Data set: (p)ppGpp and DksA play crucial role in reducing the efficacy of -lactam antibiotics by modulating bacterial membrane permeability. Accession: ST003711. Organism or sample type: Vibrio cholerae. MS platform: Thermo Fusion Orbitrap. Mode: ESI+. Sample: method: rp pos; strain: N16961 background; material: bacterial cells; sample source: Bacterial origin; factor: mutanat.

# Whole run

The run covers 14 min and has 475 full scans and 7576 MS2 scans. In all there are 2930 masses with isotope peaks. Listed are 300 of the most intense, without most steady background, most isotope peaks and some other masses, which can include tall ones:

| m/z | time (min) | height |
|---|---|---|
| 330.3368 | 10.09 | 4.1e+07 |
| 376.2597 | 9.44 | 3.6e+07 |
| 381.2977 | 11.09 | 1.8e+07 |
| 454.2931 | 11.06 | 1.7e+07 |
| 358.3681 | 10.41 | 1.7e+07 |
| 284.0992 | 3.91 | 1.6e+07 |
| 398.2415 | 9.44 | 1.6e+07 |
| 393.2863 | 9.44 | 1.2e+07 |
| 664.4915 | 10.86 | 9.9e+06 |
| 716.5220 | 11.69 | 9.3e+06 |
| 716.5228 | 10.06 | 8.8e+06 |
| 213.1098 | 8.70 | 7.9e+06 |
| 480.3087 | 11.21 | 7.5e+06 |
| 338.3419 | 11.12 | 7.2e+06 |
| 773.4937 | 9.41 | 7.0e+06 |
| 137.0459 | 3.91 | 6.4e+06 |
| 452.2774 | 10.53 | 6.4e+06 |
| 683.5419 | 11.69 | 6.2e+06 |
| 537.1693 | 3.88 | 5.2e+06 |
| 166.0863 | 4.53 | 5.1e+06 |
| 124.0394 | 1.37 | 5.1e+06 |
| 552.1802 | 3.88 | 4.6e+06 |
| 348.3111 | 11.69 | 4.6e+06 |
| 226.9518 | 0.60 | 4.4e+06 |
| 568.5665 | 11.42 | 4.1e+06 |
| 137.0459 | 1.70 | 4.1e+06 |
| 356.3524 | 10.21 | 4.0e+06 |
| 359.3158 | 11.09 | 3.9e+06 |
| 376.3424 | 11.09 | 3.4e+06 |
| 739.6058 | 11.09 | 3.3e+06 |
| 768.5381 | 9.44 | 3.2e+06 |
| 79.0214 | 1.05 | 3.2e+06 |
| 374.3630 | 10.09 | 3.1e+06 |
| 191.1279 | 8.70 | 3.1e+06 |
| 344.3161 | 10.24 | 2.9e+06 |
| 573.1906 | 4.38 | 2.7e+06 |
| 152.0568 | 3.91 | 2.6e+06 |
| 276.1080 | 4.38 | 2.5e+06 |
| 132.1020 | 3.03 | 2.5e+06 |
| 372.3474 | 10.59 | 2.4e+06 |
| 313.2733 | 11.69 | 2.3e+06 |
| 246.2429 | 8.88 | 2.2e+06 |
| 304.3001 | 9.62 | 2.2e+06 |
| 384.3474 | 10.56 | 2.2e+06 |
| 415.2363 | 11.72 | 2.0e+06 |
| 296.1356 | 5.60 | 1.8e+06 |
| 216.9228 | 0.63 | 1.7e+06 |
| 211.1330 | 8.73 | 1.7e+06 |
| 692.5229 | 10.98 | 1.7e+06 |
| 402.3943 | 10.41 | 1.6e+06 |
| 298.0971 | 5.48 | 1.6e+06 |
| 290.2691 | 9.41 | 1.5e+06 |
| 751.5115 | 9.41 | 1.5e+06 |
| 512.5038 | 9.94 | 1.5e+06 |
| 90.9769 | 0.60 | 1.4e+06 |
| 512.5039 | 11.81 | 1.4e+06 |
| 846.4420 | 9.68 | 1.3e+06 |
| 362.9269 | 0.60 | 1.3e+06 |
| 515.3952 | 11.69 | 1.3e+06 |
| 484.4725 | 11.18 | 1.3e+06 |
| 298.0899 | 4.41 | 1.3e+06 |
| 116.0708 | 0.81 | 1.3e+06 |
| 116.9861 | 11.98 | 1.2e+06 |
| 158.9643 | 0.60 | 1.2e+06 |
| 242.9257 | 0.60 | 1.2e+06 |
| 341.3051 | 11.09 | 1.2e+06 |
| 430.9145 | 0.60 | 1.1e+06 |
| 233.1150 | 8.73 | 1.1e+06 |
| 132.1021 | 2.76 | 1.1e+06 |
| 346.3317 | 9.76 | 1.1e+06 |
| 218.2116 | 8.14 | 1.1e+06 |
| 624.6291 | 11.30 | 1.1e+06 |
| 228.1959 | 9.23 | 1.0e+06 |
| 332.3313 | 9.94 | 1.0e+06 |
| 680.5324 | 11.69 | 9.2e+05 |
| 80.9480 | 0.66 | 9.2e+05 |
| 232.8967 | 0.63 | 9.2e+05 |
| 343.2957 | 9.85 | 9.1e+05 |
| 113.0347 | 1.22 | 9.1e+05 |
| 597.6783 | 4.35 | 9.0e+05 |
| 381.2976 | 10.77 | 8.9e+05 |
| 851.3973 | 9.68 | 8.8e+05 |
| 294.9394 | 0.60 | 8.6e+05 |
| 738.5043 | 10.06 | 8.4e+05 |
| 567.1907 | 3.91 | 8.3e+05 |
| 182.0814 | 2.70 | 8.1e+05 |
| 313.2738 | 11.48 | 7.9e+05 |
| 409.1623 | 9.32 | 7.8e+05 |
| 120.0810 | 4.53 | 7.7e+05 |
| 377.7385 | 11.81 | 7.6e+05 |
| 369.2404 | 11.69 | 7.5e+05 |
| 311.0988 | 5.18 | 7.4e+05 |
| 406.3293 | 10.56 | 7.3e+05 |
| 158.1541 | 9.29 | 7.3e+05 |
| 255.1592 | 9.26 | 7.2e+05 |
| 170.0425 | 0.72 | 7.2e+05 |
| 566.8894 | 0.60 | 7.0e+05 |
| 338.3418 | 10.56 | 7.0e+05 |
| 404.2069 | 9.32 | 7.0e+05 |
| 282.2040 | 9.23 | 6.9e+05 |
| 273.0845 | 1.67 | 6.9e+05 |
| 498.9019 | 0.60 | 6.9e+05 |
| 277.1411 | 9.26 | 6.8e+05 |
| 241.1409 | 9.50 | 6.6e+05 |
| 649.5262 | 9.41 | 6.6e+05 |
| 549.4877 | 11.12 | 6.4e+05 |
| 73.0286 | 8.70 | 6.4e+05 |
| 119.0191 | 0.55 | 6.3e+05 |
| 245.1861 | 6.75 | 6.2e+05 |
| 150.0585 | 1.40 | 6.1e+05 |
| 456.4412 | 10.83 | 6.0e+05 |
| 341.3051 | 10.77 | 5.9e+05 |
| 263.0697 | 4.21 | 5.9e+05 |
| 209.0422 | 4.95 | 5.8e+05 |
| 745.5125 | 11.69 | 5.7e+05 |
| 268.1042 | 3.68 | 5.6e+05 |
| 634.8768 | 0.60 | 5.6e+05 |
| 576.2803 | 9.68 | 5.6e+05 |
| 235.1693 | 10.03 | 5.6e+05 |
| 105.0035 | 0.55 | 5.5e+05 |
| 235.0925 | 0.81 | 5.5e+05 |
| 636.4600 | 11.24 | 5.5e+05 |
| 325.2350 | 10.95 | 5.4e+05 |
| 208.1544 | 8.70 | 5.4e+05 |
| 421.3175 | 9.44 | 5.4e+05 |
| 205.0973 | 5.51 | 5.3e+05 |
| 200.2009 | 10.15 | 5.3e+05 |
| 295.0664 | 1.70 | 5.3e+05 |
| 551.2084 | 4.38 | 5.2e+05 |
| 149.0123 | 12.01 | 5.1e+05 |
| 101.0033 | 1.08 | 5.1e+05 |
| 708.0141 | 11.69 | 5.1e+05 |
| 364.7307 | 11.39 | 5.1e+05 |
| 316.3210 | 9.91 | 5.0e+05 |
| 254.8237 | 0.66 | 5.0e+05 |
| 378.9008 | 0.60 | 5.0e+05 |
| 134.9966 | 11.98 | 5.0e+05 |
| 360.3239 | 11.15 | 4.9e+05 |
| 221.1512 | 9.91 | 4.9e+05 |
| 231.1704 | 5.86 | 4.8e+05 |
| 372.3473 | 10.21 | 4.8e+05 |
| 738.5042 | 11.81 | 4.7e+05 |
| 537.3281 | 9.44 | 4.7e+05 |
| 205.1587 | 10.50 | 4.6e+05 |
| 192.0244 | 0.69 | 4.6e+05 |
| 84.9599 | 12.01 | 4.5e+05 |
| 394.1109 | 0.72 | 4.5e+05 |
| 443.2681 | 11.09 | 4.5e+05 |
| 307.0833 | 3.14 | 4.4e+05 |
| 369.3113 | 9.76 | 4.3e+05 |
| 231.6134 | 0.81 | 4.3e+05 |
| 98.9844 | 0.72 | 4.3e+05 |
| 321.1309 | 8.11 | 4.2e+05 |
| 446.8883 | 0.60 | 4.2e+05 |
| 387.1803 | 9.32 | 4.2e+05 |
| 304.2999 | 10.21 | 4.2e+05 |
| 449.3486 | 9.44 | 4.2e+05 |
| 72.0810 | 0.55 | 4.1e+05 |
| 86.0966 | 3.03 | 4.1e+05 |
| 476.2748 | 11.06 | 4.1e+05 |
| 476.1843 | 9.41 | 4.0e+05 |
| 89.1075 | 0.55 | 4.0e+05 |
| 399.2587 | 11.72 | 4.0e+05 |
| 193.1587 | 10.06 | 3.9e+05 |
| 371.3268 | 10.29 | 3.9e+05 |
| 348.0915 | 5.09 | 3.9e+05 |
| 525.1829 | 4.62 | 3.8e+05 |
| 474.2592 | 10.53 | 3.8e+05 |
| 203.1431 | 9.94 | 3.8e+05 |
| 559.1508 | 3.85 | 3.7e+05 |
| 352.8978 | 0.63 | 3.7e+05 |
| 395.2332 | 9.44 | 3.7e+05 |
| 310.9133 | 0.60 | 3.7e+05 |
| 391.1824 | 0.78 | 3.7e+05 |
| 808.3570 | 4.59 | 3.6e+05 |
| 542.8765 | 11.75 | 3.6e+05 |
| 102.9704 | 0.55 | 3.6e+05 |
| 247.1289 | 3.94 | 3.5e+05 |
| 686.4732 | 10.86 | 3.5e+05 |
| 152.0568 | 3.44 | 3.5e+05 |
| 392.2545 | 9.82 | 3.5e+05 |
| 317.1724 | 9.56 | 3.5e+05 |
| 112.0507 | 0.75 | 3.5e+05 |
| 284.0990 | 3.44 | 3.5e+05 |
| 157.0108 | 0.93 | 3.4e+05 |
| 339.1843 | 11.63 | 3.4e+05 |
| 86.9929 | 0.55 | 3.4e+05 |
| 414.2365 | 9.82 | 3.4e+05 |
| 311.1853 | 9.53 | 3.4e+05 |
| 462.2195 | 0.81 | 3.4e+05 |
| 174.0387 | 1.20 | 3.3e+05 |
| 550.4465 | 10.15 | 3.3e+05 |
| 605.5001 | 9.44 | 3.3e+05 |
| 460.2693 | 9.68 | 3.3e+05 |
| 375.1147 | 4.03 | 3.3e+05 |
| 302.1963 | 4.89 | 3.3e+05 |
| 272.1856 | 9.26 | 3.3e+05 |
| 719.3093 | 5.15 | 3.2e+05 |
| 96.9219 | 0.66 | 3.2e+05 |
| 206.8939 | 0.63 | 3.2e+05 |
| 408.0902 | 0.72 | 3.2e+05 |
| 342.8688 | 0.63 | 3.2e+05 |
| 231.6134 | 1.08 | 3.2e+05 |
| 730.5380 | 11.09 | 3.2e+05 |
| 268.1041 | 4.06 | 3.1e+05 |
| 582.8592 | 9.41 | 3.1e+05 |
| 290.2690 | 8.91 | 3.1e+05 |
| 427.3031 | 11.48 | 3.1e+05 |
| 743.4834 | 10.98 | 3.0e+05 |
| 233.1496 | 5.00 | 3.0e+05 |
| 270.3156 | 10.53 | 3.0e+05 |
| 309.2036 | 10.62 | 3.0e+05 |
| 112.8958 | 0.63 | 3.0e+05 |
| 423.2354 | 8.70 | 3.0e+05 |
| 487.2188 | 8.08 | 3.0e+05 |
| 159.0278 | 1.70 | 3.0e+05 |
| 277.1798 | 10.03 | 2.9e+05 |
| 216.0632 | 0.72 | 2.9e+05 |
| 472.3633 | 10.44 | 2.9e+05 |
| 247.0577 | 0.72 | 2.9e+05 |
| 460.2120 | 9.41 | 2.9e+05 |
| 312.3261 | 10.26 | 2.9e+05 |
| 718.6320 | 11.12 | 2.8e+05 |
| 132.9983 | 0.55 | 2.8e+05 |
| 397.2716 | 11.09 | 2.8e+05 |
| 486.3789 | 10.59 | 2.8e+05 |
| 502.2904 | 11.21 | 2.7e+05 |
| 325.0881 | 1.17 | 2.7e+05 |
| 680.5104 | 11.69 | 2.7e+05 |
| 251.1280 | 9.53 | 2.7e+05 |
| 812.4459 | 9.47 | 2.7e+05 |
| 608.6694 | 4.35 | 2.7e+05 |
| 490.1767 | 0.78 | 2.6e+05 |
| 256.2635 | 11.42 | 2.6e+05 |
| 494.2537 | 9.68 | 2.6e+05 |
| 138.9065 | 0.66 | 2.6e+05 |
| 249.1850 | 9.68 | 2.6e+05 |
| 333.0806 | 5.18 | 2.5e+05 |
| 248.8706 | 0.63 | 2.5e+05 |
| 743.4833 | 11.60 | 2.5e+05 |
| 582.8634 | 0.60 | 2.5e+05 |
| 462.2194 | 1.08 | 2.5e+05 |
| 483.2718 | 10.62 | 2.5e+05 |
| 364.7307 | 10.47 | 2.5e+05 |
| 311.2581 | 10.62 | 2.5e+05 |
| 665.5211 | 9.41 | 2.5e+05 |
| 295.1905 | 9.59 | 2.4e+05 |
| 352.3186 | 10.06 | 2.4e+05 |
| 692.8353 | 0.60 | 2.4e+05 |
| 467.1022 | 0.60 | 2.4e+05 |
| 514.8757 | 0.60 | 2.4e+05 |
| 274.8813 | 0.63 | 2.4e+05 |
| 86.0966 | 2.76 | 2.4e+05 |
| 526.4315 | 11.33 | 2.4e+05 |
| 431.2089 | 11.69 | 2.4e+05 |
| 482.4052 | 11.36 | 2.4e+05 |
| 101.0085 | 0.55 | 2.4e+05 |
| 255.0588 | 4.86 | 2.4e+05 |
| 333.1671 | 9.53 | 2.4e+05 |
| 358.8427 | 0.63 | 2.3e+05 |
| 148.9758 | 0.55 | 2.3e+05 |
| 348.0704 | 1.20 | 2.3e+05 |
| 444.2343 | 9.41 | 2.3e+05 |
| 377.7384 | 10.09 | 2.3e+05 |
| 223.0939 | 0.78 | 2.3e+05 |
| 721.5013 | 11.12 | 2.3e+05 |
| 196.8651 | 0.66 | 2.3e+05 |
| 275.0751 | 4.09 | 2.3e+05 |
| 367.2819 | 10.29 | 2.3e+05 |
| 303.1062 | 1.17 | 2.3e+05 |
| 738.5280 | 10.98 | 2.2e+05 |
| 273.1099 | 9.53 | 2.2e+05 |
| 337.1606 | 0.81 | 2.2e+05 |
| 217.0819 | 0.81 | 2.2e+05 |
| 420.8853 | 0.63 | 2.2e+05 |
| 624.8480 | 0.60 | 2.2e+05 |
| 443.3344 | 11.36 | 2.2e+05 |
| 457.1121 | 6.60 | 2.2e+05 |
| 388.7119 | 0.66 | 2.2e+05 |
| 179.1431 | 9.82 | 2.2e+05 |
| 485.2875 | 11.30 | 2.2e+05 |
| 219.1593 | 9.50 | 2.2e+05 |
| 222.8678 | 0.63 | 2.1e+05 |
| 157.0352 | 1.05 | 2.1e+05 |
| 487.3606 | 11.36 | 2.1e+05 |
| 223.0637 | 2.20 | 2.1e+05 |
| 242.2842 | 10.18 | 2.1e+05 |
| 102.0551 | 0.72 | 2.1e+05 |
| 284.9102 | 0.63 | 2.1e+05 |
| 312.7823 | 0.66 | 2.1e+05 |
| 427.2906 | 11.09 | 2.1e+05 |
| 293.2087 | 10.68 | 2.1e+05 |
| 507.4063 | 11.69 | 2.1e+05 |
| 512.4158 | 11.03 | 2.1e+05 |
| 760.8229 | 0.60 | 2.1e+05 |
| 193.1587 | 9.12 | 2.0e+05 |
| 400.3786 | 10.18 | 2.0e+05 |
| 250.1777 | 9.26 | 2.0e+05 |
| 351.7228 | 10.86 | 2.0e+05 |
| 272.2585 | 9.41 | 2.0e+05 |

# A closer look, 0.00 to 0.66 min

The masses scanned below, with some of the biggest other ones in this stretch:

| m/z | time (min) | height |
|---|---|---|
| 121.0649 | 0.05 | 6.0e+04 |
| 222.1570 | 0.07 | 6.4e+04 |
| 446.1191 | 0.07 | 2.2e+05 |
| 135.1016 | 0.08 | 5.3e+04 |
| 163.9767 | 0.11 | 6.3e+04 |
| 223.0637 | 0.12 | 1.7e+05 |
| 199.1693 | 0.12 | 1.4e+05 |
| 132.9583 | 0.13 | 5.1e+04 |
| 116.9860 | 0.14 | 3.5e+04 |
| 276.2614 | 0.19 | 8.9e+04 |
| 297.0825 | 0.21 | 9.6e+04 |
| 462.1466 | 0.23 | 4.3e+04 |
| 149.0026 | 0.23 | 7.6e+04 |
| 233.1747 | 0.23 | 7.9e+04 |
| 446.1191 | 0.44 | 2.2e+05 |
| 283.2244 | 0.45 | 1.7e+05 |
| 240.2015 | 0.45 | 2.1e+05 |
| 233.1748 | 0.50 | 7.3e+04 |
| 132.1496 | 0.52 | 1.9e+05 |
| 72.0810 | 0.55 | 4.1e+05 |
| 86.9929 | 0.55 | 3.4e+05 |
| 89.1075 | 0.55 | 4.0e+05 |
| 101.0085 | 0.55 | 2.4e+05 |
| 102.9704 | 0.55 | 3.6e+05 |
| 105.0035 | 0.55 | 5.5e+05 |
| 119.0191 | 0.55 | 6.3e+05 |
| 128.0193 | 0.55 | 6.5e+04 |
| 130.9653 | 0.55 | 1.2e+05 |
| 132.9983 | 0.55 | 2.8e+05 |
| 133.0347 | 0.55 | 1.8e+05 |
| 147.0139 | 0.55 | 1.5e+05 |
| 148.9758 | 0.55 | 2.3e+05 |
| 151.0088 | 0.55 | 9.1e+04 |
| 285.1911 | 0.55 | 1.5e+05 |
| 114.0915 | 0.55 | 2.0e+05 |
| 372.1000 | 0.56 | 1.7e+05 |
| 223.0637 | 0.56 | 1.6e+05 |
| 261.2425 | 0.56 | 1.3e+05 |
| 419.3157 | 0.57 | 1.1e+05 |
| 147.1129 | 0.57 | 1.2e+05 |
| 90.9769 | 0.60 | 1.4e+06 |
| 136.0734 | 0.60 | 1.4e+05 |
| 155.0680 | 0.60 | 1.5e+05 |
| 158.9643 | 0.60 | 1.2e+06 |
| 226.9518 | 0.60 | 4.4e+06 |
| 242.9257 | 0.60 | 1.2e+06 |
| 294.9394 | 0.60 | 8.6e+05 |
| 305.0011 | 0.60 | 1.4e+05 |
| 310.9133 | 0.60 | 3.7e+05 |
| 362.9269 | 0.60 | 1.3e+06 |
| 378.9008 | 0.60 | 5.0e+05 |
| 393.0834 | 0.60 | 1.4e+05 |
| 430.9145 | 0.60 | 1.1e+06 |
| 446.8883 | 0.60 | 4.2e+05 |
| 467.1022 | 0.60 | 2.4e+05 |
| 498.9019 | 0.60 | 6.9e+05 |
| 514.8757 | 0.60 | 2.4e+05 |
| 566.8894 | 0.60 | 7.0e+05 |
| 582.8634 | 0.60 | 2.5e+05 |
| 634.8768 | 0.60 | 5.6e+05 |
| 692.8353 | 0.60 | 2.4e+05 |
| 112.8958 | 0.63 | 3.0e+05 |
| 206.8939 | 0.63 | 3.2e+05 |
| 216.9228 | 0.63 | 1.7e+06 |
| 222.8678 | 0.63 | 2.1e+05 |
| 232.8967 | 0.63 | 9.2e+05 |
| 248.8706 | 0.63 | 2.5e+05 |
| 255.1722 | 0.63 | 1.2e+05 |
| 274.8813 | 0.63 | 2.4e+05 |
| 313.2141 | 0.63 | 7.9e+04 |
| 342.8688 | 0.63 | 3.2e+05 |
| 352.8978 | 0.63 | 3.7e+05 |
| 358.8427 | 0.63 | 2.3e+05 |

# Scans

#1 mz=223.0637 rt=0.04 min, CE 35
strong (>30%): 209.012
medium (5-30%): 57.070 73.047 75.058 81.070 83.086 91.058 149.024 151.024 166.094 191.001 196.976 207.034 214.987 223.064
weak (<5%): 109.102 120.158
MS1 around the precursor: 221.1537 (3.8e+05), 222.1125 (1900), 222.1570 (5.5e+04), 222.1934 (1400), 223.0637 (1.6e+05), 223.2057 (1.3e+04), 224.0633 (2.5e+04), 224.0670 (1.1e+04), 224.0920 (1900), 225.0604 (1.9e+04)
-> Reads as metal adduct ion.

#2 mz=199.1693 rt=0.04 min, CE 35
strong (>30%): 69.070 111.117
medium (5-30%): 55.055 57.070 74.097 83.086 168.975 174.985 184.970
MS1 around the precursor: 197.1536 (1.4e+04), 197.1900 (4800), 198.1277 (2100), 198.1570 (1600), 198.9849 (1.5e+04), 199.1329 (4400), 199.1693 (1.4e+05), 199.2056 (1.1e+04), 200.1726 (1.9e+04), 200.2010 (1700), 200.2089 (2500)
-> Ion C12H23O2+, likely [M+H]+ of C12H22O2; structure open.
Annotated peaks:
- 55.055 C4H7+
- 57.070 C4H9+
- 69.070 C5H9+
- 83.086 C6H11+
- 111.117 C8H15+ loss of C4H8O2

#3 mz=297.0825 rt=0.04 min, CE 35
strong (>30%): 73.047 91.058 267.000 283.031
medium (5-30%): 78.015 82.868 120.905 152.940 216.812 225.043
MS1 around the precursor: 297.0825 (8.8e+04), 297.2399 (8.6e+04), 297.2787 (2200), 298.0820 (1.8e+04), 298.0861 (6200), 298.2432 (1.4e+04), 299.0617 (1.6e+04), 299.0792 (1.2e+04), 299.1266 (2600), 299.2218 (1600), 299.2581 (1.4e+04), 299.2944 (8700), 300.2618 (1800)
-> Reads as siloxane background ion.

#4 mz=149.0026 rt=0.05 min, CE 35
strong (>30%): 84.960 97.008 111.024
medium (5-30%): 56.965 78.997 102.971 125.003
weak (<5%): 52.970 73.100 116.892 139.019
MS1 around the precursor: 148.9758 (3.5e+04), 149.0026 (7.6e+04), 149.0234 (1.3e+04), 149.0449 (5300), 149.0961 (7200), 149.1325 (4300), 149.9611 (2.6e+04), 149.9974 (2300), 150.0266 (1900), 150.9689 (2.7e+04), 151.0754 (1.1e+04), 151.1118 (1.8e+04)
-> Reads as calcium adduct ion (CaC5H5N2O+).

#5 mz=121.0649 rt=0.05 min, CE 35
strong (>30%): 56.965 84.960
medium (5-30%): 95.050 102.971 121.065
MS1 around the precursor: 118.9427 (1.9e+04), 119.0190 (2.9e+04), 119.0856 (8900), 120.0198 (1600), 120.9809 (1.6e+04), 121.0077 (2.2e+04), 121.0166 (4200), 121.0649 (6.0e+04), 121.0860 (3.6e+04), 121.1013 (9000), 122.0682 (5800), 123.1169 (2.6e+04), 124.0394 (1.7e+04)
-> Tentative composition C8H9O+. The call may need more than this one scan. Some main peaks are unassigned, so the spectrum may be mixed. The spectrum may be mixed.

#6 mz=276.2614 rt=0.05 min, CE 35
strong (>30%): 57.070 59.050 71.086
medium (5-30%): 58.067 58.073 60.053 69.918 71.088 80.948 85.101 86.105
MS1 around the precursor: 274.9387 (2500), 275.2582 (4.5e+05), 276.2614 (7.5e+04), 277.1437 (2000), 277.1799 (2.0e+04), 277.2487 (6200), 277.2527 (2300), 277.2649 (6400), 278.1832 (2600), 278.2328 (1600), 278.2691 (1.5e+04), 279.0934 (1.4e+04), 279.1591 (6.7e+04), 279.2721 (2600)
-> Ion C16H35O3+, likely [M+H]+ of C16H34O3; structure open. The selected precursor is its M+1 isotope peak.

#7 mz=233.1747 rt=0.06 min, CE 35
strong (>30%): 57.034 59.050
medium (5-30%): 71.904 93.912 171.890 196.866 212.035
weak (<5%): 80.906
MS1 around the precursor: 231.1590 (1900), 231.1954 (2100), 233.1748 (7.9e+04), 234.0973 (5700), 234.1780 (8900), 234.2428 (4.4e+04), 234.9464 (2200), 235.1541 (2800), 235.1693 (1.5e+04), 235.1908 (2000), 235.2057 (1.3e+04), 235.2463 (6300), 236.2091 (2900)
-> Tentative composition C12H25O4+.
Annotated peaks:
- 57.034 C3H5O+
- 59.050 C3H7O+

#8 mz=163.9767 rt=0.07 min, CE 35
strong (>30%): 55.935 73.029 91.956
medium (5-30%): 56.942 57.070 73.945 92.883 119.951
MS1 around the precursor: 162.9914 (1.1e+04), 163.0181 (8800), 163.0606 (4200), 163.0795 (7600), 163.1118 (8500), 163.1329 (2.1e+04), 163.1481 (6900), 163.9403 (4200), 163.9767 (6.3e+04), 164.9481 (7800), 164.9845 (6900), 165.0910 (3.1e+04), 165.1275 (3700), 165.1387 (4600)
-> Reads as inorganic or metal-containing ion.

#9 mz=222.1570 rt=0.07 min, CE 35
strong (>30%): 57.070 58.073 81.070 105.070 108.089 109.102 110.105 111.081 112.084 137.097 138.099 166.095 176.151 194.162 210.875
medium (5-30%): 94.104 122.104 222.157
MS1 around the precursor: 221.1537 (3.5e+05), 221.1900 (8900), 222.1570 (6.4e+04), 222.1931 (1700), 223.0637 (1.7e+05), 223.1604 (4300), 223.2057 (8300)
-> Ion formula C14H21O2+; adduct and structure open. The selected precursor is its M+1 isotope peak.

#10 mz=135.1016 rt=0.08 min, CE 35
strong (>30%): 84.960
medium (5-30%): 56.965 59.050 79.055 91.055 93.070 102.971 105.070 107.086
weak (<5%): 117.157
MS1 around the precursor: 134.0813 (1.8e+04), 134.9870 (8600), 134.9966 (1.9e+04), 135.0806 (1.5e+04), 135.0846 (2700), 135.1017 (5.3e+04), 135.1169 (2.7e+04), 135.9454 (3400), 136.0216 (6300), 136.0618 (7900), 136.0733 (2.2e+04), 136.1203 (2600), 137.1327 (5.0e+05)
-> Tentative composition C6H15O3+. Some main peaks are unassigned, so the spectrum may be mixed. The spectrum may be mixed.

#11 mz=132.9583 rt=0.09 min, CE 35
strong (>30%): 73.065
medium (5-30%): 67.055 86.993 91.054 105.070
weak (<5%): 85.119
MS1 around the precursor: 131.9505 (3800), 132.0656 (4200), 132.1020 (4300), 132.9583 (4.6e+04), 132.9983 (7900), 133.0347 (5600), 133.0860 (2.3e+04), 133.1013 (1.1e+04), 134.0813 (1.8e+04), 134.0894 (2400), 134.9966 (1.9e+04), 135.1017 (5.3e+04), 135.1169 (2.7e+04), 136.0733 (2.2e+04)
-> No formula scored well. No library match. The spectrum may be mixed.

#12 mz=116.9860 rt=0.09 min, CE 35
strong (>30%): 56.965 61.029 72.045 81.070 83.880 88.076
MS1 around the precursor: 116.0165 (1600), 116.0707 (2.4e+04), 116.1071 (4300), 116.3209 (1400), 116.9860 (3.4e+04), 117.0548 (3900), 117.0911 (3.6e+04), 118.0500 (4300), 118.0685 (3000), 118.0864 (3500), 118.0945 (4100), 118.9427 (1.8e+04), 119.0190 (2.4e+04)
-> Reads as inorganic or metal-containing ion. This scan alone may not settle the call. The spectrum may be mixed.

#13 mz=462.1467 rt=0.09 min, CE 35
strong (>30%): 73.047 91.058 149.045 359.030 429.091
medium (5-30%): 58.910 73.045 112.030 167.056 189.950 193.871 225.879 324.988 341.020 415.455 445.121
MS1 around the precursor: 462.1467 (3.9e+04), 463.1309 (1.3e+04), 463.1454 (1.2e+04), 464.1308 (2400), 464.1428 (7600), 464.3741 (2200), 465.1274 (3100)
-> Reads as siloxane background ion.

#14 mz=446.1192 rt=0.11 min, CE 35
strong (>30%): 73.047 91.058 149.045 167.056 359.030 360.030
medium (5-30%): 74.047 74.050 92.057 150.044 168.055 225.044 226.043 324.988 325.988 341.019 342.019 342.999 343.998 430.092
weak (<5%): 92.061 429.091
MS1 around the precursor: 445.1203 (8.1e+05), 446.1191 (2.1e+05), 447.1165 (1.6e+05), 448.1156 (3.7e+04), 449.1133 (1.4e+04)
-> Reads as siloxane background ion.

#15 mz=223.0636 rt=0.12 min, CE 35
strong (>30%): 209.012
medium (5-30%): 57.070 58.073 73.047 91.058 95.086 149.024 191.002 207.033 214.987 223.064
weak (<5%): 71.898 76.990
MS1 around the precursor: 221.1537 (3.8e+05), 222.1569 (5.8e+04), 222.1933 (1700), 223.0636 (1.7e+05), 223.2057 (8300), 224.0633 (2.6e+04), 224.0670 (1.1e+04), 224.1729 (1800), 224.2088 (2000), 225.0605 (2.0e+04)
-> Reads as metal adduct ion.

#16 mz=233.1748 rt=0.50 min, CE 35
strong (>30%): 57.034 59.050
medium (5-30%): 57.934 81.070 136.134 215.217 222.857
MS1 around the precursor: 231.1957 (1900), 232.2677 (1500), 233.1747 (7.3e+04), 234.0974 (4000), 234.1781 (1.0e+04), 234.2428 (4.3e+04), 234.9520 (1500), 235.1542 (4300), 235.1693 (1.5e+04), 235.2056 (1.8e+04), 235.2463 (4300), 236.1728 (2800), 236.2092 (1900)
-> Ion formula C12H25O4+; adduct and structure open.
Candidates, with the chance of each:
- 0.05 C=CCOCC(C)OCC(C)OCC(C)O as [M+H]+
- 0.05 Tetrapropylene glycol, CC(O)COC(C)COC(C)COC(C)CO as [M+H-H2O]+
- 0.90 not listed
Annotated peaks:
- 57.034 C3H5O+
- 59.050 C3H7O+
- 81.070 C6H9+

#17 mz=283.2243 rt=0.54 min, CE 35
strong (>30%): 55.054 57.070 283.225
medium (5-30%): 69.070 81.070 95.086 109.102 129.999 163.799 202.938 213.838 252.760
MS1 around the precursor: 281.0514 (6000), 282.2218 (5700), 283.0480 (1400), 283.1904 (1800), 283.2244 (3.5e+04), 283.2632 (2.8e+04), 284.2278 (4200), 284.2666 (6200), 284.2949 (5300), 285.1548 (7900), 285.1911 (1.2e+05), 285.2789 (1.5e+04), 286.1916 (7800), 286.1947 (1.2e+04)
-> Ion C15H32NaO3+, likely [M+Na]+ of C15H32O3; structure open. Class: Organooxygen compounds. This ion alone may not settle the call.
Annotated peaks:
- 55.054 C4H7+
- 57.070 C4H9+
- 69.070 C5H9+
- 81.070 C6H9+
- 95.086 C7H11+
- 109.102 C8H13+
- 283.225 precursor

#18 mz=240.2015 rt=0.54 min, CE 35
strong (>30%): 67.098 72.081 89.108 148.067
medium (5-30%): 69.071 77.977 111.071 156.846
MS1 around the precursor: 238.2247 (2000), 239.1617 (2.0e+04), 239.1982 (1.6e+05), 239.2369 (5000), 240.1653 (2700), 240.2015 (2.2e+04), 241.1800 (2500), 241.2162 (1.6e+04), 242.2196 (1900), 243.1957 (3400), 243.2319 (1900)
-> Small ions: 89.108 C4H13N2+. No formula scored well. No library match.

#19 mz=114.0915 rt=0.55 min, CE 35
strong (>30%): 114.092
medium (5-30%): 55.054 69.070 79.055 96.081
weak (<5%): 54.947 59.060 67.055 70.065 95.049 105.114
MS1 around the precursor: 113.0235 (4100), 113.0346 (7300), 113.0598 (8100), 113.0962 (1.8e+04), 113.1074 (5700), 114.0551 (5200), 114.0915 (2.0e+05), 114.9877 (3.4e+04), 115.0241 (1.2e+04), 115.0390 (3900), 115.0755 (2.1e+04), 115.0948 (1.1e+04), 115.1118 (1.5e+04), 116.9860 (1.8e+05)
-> Ion formula C6H12NO+; adduct and structure open.
Annotated peaks:
- 55.054 C4H7+ loss of C2H5NO
- 67.055 C5H7+ loss of CH5NO
- 69.070 C5H9+ loss of CH3NO
- 70.065 C4H8N+ loss of C2H4O
- 79.055 C6H7+ loss of H2O + NH3
- 96.081 C6H10N+ loss of H2O
- 114.092 precursor

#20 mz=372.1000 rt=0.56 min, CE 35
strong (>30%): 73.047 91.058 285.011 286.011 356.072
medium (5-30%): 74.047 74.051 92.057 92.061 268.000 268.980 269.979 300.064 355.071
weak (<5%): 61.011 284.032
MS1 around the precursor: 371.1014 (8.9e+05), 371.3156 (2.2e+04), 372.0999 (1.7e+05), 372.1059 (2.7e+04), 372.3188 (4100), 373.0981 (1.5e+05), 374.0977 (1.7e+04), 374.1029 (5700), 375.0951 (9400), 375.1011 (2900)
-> Reads as metal adduct ion. This scan alone may not settle the call.

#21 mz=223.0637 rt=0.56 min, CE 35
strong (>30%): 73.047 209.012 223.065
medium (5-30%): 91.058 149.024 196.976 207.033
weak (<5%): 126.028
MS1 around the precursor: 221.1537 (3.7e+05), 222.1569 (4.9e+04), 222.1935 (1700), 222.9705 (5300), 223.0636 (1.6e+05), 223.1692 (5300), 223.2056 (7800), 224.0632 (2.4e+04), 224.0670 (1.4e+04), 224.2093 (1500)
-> Reads as metal adduct ion.

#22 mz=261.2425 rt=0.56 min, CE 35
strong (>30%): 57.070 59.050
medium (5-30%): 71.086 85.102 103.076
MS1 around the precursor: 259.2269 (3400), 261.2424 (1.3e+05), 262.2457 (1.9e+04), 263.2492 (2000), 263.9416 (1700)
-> Ion C15H33O3+, likely [M+H]+ of C15H32O3; structure open. Class: Organooxygen compounds.
Candidates for C15H32O3 [M+H]+, with the chance of each:
- 0.45 1-[2-(2-methoxyethoxy)ethoxy]decane, CCCCCCCCCCOCCOCCOC
- 0.55 not listed
Annotated peaks:
- 57.070 C4H9+
- 59.050 C3H7O+
- 71.086 C5H11+
- 85.102 C6H13+
- 103.076 C5H11O2+

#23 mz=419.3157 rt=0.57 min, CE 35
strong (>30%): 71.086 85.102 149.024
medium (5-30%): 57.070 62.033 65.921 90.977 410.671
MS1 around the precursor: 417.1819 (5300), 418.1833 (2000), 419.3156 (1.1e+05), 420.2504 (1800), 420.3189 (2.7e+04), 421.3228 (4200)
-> Level 4: C26H43O4+.
Annotated peaks:
- 57.070 C4H9+
- 71.086 C5H11+
- 85.102 C6H13+
- 149.024 C8H5O3+

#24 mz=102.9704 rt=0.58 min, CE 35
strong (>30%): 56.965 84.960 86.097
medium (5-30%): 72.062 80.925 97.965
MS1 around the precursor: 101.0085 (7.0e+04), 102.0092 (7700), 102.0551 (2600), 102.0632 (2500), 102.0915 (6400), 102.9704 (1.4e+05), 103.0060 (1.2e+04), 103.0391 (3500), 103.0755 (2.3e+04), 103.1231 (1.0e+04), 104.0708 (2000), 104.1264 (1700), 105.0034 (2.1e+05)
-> Reads as inorganic or metal-containing ion.

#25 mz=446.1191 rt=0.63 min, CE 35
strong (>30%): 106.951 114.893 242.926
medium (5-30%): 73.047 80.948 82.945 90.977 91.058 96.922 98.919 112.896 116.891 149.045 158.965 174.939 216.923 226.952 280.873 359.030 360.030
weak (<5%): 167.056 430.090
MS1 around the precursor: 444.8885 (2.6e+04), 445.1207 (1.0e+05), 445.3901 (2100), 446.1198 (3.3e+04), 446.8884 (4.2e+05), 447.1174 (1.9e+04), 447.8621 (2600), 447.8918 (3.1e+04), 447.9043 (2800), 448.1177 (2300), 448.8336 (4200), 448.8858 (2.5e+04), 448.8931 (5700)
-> Reads as siloxane background ion. This scan alone may not settle the call.

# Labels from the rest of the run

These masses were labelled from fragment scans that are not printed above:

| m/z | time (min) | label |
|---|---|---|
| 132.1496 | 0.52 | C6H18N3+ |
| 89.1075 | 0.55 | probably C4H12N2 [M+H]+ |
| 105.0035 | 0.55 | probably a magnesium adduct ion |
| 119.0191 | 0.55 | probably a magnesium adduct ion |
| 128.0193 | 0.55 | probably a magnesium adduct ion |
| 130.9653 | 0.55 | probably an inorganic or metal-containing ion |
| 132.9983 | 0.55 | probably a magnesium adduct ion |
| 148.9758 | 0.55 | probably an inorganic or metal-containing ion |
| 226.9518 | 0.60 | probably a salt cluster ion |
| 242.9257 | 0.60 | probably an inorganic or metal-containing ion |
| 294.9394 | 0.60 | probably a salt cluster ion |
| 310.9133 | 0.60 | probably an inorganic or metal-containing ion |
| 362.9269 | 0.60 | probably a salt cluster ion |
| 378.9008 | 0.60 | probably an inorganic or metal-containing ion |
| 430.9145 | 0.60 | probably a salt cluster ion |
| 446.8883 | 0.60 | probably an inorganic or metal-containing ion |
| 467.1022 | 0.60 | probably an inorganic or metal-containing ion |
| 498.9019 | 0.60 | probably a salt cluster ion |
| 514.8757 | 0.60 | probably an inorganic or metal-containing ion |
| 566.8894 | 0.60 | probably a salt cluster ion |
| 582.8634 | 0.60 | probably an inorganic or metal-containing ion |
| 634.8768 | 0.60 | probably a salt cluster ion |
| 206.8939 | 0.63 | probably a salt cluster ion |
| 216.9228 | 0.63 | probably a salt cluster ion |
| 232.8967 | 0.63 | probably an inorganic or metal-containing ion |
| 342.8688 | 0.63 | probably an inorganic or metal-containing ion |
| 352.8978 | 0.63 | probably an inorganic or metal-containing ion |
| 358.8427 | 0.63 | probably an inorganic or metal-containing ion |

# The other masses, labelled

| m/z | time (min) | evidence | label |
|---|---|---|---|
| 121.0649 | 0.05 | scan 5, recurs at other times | tentatively C8H9O+ (the spectrum may be mixed) (perhaps background, or a peak's tail) |
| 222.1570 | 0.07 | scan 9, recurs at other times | perhaps an isotope peak of C14H21O2+ (perhaps background, or a peak's tail) |
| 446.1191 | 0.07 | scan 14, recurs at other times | probably a siloxane background ion (perhaps background, or a peak's tail) |
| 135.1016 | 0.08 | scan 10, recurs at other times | tentatively C6H15O3+ (the spectrum may be mixed) (perhaps background, or a peak's tail) |
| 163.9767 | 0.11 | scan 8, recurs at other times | probably an inorganic or metal-containing ion (perhaps background, or a peak's tail) |
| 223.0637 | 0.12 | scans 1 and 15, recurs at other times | probably a metal adduct ion (perhaps background, or a peak's tail) |
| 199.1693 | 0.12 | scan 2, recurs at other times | probably C12H22O2 [M+H]+ (perhaps background, or a peak's tail) |
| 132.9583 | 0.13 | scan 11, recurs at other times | unknown (perhaps background, or a peak's tail) |
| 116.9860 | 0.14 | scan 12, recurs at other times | probably an inorganic or metal-containing ion (perhaps background, or a peak's tail) |
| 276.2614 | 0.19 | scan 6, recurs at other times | perhaps an isotope peak of C16H35O3+ (perhaps background, or a peak's tail) |
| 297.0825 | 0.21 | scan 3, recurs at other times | probably a siloxane background ion (perhaps background, or a peak's tail) |
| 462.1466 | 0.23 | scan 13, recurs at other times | probably a siloxane background ion (perhaps background, or a peak's tail) |
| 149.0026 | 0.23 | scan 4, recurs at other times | probably a calcium adduct ion (perhaps background, or a peak's tail) |
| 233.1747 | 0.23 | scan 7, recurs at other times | tentatively C12H25O4+ (perhaps background, or a peak's tail) |
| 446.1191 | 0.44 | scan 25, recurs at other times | probably a siloxane background ion (perhaps background, or a peak's tail) |
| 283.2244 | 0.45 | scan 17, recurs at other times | probably C15H32O3 [M+Na]+ (perhaps background, or a peak's tail) |
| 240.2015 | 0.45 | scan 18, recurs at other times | unknown (perhaps background, or a peak's tail) |
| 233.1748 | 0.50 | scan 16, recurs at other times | C12H25O4+ (perhaps background, or a peak's tail) |
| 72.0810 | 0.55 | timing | probably [M+H-NH3]+ of the molecule that gives 89.1075 (C4H12N2) |
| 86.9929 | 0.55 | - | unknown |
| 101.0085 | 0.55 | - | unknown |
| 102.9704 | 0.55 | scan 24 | probably an inorganic or metal-containing ion |
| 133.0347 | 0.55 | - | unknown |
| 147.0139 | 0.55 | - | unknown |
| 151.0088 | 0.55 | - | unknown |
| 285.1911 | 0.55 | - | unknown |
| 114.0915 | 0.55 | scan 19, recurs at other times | C6H12NO+ (perhaps background, or a peak's tail) |
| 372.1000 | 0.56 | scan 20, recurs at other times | probably a metal adduct ion (perhaps background, or a peak's tail) |
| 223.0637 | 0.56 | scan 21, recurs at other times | probably a metal adduct ion (perhaps background, or a peak's tail) |
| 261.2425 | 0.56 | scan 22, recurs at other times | probably C15H32O3 [M+H]+ (perhaps background, or a peak's tail) |
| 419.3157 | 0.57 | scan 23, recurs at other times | C26H43O4+ (perhaps background, or a peak's tail) |
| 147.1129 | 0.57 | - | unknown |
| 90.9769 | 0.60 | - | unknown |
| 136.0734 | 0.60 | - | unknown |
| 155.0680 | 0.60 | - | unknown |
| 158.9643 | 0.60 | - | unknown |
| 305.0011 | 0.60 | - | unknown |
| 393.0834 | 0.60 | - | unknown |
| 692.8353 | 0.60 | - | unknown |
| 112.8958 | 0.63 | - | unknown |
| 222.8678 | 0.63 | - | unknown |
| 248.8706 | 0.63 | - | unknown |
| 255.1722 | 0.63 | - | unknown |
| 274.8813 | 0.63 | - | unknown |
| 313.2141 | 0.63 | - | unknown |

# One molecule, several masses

- At 0.55 min, 2 masses probably come from one molecule, C4H12N2: 89.1075 [M+H]+ and 72.0810 [M+H-NH3]+.